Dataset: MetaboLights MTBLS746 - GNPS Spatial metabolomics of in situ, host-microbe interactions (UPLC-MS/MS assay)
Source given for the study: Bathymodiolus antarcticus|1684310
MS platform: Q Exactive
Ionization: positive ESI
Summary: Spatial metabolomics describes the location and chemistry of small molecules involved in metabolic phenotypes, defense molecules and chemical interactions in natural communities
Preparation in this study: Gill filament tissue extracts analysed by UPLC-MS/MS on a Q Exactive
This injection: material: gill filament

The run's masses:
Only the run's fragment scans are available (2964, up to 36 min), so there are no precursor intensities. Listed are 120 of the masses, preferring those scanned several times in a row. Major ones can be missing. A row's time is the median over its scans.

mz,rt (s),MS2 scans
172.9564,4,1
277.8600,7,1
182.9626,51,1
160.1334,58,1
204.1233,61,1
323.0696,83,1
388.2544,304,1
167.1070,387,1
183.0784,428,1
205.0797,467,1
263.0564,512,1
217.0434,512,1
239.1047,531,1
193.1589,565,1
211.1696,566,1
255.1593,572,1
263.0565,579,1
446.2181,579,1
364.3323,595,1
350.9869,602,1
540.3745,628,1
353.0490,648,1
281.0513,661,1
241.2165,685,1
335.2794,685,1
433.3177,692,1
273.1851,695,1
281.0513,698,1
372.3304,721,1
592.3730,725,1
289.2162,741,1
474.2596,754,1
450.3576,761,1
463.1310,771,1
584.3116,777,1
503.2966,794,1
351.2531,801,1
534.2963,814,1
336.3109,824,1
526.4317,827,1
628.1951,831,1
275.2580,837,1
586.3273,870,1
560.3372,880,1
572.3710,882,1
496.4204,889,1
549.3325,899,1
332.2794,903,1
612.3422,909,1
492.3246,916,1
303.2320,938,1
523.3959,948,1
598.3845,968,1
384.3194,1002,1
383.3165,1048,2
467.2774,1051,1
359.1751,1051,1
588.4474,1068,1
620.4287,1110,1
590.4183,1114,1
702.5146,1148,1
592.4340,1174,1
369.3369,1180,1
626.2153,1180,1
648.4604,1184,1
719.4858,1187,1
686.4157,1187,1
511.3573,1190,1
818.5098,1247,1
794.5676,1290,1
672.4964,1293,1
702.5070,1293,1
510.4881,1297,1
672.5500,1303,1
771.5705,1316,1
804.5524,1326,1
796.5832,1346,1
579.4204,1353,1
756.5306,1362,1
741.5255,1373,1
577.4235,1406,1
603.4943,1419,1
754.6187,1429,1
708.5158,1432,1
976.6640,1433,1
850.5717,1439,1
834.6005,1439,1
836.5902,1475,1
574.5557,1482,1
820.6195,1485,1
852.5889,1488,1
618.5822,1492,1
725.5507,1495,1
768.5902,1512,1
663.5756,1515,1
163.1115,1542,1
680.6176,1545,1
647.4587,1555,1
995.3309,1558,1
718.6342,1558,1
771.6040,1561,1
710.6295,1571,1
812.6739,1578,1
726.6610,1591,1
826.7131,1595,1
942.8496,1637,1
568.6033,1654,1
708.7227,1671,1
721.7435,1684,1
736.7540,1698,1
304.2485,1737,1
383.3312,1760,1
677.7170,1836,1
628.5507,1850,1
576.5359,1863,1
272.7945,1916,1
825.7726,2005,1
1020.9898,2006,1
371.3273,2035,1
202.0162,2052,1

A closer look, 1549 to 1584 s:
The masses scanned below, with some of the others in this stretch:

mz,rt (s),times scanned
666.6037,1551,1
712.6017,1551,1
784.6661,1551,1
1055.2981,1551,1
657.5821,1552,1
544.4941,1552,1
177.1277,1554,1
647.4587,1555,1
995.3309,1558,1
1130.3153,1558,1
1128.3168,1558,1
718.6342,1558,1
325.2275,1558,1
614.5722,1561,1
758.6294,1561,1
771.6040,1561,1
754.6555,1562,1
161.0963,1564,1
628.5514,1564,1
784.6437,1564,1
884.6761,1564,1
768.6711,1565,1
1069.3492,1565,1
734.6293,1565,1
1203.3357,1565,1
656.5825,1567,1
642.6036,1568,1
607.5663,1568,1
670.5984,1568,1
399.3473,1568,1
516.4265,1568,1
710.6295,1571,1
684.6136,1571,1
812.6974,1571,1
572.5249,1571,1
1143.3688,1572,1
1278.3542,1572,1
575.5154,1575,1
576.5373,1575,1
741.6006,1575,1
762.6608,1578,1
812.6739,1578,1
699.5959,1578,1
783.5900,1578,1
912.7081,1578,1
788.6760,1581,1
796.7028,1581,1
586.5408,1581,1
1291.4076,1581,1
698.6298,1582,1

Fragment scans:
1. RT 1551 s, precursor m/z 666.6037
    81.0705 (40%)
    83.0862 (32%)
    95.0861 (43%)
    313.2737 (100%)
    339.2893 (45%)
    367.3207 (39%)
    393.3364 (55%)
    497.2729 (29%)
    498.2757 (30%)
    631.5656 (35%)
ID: Lipid: DG 38:2 (C41H76O5, [M+NH4]+).

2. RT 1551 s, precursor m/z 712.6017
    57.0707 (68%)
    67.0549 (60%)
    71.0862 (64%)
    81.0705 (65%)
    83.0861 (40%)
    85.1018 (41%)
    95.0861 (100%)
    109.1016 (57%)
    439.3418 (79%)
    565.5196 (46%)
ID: Tentatively the lipid Cer 44:3;O2 (C44H83NO3, [M+K]+). Another ion of the same compound would help confirm this. Estimated probability 0.53.

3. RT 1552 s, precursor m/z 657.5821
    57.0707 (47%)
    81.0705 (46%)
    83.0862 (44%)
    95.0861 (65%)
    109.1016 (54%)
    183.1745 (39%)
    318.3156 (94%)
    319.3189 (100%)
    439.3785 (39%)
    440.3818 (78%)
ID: Fragment formulas: 109.1016 C8H13+, 95.0861 C7H11+. Ion formula probably C43H77O4+. Estimated probability 0.58.

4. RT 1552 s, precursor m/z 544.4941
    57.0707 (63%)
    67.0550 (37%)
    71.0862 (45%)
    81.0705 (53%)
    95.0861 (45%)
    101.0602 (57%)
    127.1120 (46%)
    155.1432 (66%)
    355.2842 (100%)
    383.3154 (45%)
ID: Fragments with one fitting formula: 155.1432 C10H19O+, 127.1120 C8H15O+, 101.0602 C5H9O2+, 81.0705 C6H9+, 71.0862 C5H11+.

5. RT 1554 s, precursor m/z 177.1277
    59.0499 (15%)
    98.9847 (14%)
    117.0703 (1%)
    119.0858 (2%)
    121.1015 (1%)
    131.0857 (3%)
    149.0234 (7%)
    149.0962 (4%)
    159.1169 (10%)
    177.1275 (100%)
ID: Fragments: 159.1169 C12H15+, 149.0962 C10H13O+, 131.0857 C10H11+, 119.0858 C9H11+, 117.0703 C9H9+, 59.0499 C3H7O+. Ion formula C12H17O+; adduct and structure open. Estimated probability 0.98.

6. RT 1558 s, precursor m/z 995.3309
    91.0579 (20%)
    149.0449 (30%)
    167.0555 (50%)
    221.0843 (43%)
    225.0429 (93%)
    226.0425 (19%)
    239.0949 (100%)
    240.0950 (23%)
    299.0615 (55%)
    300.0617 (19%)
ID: Likely siloxane background ion. Estimated probability 0.95.

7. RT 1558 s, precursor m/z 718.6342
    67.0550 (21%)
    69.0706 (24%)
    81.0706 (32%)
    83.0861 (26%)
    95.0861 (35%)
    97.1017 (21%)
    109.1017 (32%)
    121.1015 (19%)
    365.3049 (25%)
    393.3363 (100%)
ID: Fragment formulas: 109.1017 C8H13+, 95.0861 C7H11+, 81.0706 C6H9+. Ion formula C45H84NO5+; adduct and structure open. Estimated probability 0.99.

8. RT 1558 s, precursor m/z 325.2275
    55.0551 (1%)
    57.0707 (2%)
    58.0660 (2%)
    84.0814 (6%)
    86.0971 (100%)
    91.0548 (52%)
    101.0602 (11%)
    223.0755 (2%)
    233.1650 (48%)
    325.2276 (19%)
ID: C21H29N2O, seen as [M]+. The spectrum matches Denatonium, CC[N+](CC)(CC(=O)Nc1c(C)cccc1C)Cc1ccccc1 (MSI level 2). Belongs to Organic acids and derivatives > Carboxylic acids and derivatives.

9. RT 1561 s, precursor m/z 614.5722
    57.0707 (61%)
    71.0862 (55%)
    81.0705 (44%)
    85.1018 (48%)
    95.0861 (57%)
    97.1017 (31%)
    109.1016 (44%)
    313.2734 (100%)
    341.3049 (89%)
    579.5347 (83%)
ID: The fragments point to diacylglycerol: DG 16:0_18:0, C37H72O5, [M+NH4]+.

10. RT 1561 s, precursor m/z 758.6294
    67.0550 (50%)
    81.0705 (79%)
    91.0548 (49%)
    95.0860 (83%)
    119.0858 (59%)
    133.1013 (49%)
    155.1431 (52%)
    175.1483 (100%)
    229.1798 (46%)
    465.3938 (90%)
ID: Assigned product ions: 175.1483 C13H19+, 95.0860 C7H11+. Level 3: TG 44:5 | C47H80O6 | [M+NH4]+.

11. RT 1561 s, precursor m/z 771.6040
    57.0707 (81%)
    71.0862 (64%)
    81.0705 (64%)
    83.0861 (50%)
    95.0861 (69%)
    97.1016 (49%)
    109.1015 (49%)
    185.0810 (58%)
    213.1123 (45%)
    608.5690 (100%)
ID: Fragments with one fitting formula: 97.1016 C7H13+, 95.0861 C7H11+, 83.0861 C6H11+, 81.0705 C6H9+, 71.0862 C5H11+.

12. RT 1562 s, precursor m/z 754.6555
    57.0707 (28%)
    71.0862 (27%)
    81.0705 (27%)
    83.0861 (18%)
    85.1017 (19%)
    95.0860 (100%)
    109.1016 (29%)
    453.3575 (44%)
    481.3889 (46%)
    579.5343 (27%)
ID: Ion formula probably C45H88NO7+.

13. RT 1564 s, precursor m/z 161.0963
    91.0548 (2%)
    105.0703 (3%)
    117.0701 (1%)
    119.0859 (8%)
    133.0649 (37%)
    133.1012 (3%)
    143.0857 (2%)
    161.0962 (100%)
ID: Peaks explained: 133.0649 C9H9O+, 119.0859 C9H11+. Ion formula C11H13O+; adduct and structure open. Estimated probability 1.00.

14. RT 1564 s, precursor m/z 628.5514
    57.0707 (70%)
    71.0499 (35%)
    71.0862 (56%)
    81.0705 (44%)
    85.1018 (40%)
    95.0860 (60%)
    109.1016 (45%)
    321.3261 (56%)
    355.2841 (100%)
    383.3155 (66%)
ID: [M+NH4]+ of TG 34:0, C37H70O6 (rule-based lipid annotation).

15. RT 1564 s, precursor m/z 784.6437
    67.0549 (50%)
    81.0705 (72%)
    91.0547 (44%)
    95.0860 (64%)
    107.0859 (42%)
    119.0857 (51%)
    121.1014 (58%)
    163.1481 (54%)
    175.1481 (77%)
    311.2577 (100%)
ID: Fragments with one fitting formula: 121.1014 C9H13+, 119.0857 C9H11+, 95.0860 C7H11+, 81.0705 C6H9+, 67.0549 C5H7+.

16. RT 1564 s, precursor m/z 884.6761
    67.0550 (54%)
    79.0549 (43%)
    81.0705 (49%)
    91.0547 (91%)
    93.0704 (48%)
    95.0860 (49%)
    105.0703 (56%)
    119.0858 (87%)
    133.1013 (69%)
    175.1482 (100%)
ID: Likely formula C57H86O6 ([M+NH4]+, ion C57H90NO6+). Estimated probability 0.99. Class: Glycerolipids.

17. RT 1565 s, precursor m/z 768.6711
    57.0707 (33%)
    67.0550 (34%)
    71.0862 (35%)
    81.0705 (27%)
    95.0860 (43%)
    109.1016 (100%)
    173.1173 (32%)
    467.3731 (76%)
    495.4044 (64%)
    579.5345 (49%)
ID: Ion formula probably C46H90NO7+.

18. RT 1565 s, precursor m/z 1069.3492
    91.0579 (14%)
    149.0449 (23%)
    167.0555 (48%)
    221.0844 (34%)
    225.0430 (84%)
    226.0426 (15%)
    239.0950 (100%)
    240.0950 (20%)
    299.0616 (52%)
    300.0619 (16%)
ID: Likely siloxane background ion. Estimated probability 0.95.

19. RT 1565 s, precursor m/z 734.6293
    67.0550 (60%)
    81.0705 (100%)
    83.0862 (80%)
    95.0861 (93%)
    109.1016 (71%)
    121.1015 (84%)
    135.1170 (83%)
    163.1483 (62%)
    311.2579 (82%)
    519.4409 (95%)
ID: Fragments: 121.1015 C9H13+, 95.0861 C7H11+, 81.0705 C6H9+. [M+NH4]+ of TG 42:3, C45H80O6 (rule-based lipid annotation).

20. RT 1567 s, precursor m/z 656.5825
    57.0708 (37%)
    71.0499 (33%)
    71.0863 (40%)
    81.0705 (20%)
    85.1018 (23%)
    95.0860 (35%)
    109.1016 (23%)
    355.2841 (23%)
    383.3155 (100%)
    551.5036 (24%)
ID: Ion formula C39H78NO6+; adduct and structure open. Estimated probability 1.00. Class: Glycerolipids.

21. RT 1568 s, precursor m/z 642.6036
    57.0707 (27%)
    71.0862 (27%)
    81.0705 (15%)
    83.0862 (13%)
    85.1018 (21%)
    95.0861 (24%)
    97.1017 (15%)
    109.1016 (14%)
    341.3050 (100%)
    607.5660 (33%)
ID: Fragment formulas: 95.0861 C7H11+, 85.1018 C6H13+, 71.0862 C5H11+, 57.0707 C4H9+. Lipid: DG 18:0_18:0 (C39H76O5, [M+NH4]+). Branching and the place of the chain on the backbone are not determined.

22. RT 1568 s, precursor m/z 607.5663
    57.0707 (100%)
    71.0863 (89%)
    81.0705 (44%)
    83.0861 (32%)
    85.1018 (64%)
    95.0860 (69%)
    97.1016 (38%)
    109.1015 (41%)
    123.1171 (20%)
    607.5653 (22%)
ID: Appears at about the same time as scan 21, and together they fit one molecule, C39H76O5, as [M+NH4]+ there and [M+H-H2O]+ here. That would make the ion C39H75O4+.

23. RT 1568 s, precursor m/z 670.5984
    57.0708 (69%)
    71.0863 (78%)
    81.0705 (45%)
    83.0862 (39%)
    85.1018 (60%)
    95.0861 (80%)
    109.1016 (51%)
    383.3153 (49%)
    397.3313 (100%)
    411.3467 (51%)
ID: Level 3: TG 37:0 | C40H76O6 | [M+NH4]+. Only the total of carbons and double bonds is known.

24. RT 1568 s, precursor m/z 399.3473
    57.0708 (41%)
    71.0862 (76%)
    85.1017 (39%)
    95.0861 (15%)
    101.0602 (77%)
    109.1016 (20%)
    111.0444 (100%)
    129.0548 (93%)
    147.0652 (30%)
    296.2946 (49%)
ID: Likely formula C24H46O4 ([M+H]+, ion C24H47O4+). Estimated probability 0.96. Class: Fatty Acyls.
Chance of each structure for C24H46O4 [M+H]+: bis(7-methyloctyl) hexanedioate, CC(C)CCCCCCOC(=O)CCCCC(=O)OCCCCCCC(C)C (0.16) | dinonyl hexanedioate, CCCCCCCCCOC(=O)CCCCC(=O)OCCCCCCCCC (0.03) | none of these (0.81)

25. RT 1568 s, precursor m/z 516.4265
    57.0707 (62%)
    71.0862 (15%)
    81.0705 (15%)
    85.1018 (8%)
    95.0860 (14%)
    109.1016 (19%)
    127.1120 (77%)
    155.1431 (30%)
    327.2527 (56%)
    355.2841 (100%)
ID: Ion formula C29H58NO6+; adduct and structure open. Estimated probability 1.00. Class: Glycerolipids.

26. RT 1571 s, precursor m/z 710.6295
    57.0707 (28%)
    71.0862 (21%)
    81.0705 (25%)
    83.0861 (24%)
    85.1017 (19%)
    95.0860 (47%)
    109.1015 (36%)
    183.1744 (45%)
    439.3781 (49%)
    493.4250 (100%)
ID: triacylglycerol; TG 40:1; C43H80O6; [M+NH4]+.

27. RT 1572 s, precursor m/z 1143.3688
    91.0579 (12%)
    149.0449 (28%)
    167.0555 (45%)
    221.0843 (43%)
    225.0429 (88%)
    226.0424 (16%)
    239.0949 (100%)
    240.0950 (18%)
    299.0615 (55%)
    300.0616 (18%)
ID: Likely siloxane background ion. Estimated probability 0.95.

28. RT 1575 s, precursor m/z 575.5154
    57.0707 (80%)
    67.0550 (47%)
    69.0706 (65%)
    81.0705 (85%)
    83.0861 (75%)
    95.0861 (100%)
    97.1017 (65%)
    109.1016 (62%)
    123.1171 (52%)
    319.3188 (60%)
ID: Fragments with one fitting formula: 97.1017 C7H13+, 95.0861 C7H11+, 83.0861 C6H11+, 81.0705 C6H9+, 69.0706 C5H9+.

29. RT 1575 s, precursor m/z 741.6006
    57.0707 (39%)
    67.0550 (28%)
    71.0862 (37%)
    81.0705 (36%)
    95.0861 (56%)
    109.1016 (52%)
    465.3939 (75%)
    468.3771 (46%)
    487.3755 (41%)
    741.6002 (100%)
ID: Ion formula probably C45H82NaO6+.

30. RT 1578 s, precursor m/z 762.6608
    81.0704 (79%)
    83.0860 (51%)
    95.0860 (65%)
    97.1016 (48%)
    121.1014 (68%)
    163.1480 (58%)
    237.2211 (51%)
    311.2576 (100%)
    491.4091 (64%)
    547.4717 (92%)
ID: Lipid: TG 44:3 (C47H84O6, [M+NH4]+).

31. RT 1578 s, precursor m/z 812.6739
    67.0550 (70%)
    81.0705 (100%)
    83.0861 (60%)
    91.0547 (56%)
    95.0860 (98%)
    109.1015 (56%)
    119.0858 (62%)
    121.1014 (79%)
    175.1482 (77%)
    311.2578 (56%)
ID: Fragment formulas: 95.0860 C7H11+, 81.0705 C6H9+. Likely formula C51H86O6 ([M+NH4]+, ion C51H90NO6+). Estimated probability 0.92. Class: Glycerolipids.

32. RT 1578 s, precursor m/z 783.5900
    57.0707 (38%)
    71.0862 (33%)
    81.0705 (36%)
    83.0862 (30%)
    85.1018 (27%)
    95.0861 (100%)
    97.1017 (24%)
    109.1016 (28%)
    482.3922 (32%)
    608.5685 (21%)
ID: Appears at about the same time as scan 30, and the two masses fit one molecule, C47H84O6, as [M+NH4]+ there and [M+K]+ here. That would make the ion C47H84KO6+.

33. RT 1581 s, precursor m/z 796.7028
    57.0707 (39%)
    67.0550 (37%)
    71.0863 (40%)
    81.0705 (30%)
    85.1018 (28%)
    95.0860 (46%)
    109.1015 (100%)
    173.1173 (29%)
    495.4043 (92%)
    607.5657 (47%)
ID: Fragments with one fitting formula: 109.1015 C8H13+, 95.0860 C7H11+, 81.0705 C6H9+, 71.0863 C5H11+, 67.0550 C5H7+.

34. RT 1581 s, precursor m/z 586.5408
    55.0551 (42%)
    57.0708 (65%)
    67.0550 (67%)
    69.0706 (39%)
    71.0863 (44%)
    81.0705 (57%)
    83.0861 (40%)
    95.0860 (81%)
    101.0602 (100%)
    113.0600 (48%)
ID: Lipid: DG 32:0 (C35H68O5, [M+NH4]+).

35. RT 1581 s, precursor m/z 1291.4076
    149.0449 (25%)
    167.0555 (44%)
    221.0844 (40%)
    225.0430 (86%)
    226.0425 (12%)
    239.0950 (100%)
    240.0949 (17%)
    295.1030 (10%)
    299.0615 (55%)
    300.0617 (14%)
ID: Likely siloxane background ion. Estimated probability 0.95.

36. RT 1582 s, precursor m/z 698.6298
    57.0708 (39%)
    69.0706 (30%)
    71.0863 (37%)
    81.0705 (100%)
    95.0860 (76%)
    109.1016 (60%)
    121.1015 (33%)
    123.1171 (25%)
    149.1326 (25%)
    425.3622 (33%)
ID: Peaks explained: 109.1016 C8H13+, 95.0860 C7H11+, 81.0705 C6H9+. triacylglycerol; TG 39:0; C42H80O6; [M+NH4]+.

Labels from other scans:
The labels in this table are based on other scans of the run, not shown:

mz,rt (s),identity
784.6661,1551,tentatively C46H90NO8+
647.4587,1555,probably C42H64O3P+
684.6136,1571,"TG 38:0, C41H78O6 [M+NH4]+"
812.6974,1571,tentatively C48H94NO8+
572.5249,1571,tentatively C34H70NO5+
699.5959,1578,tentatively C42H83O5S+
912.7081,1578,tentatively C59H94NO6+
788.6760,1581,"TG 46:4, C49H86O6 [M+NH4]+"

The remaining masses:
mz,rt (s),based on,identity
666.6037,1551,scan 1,"DG 38:2, C41H76O5 [M+NH4]+"
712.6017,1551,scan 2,"tentatively Cer 44:3;O2, C44H83NO3 [M+K]+"
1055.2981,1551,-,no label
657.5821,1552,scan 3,tentatively C43H77O4+
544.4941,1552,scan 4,no label
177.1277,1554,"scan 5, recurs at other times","C12H17O+ (perhaps background, or a peak's tail)"
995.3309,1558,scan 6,probably a siloxane background ion
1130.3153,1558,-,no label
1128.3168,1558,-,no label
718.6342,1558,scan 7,C45H84NO5+
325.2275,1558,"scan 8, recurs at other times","putatively Denatonium, C21H29N2O [M]+, usually a lab contaminant (perhaps background, or a peak's tail)"
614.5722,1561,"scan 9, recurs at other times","DG 16:0_18:0, C37H72O5 [M+NH4]+ (perhaps background, or a peak's tail)"
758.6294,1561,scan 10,"TG 44:5, C47H80O6 [M+NH4]+"
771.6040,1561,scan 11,no label
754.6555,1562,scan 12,tentatively C45H88NO7+
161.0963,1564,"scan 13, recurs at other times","C11H13O+ (perhaps background, or a peak's tail)"
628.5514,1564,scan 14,"TG 34:0, C37H70O6 [M+NH4]+"
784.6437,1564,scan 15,no label
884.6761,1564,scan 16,probably C57H86O6 [M+NH4]+
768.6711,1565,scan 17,tentatively C46H90NO7+
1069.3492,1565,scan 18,probably a siloxane background ion
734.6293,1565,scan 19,"TG 42:3, C45H80O6 [M+NH4]+"
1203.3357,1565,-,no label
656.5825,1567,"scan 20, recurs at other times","C39H78NO6+ (perhaps background, or a peak's tail)"
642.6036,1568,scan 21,"DG 18:0_18:0, C39H76O5 [M+NH4]+"
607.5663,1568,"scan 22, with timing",probably [M+H-H2O]+ of the molecule that gives 642.6036 (DG 18:0_18:0)
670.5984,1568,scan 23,"TG 37:0, C40H76O6 [M+NH4]+"
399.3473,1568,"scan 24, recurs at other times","probably C24H46O4 [M+H]+ (perhaps background, or a peak's tail)"
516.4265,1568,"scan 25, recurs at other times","C29H58NO6+ (perhaps background, or a peak's tail)"
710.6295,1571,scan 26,"TG 40:1, C43H80O6 [M+NH4]+"
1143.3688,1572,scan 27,probably a siloxane background ion
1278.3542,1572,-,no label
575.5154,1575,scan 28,no label
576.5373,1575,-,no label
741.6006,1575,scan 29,tentatively C45H82NaO6+
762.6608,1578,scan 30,"TG 44:3, C47H84O6 [M+NH4]+"
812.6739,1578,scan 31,probably C51H86O6 [M+NH4]+
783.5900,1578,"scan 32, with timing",probably [M+K]+ of the molecule that gives 762.6608 (TG 44:3)
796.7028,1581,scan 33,no label
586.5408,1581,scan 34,"DG 32:0, C35H68O5 [M+NH4]+"
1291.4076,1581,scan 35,probably a siloxane background ion
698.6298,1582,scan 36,"TG 39:0, C42H80O6 [M+NH4]+"

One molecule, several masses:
- At 1568 s, 2 masses probably come from one molecule, DG 18:0_18:0 (C39H76O5): 642.6036 [M+NH4]+ and 607.5663 [M+H-H2O]+.
- At 1578 s, 2 masses probably come from one molecule, TG 44:3 (C47H84O6): 762.6608 [M+NH4]+ and 783.5900 [M+K]+.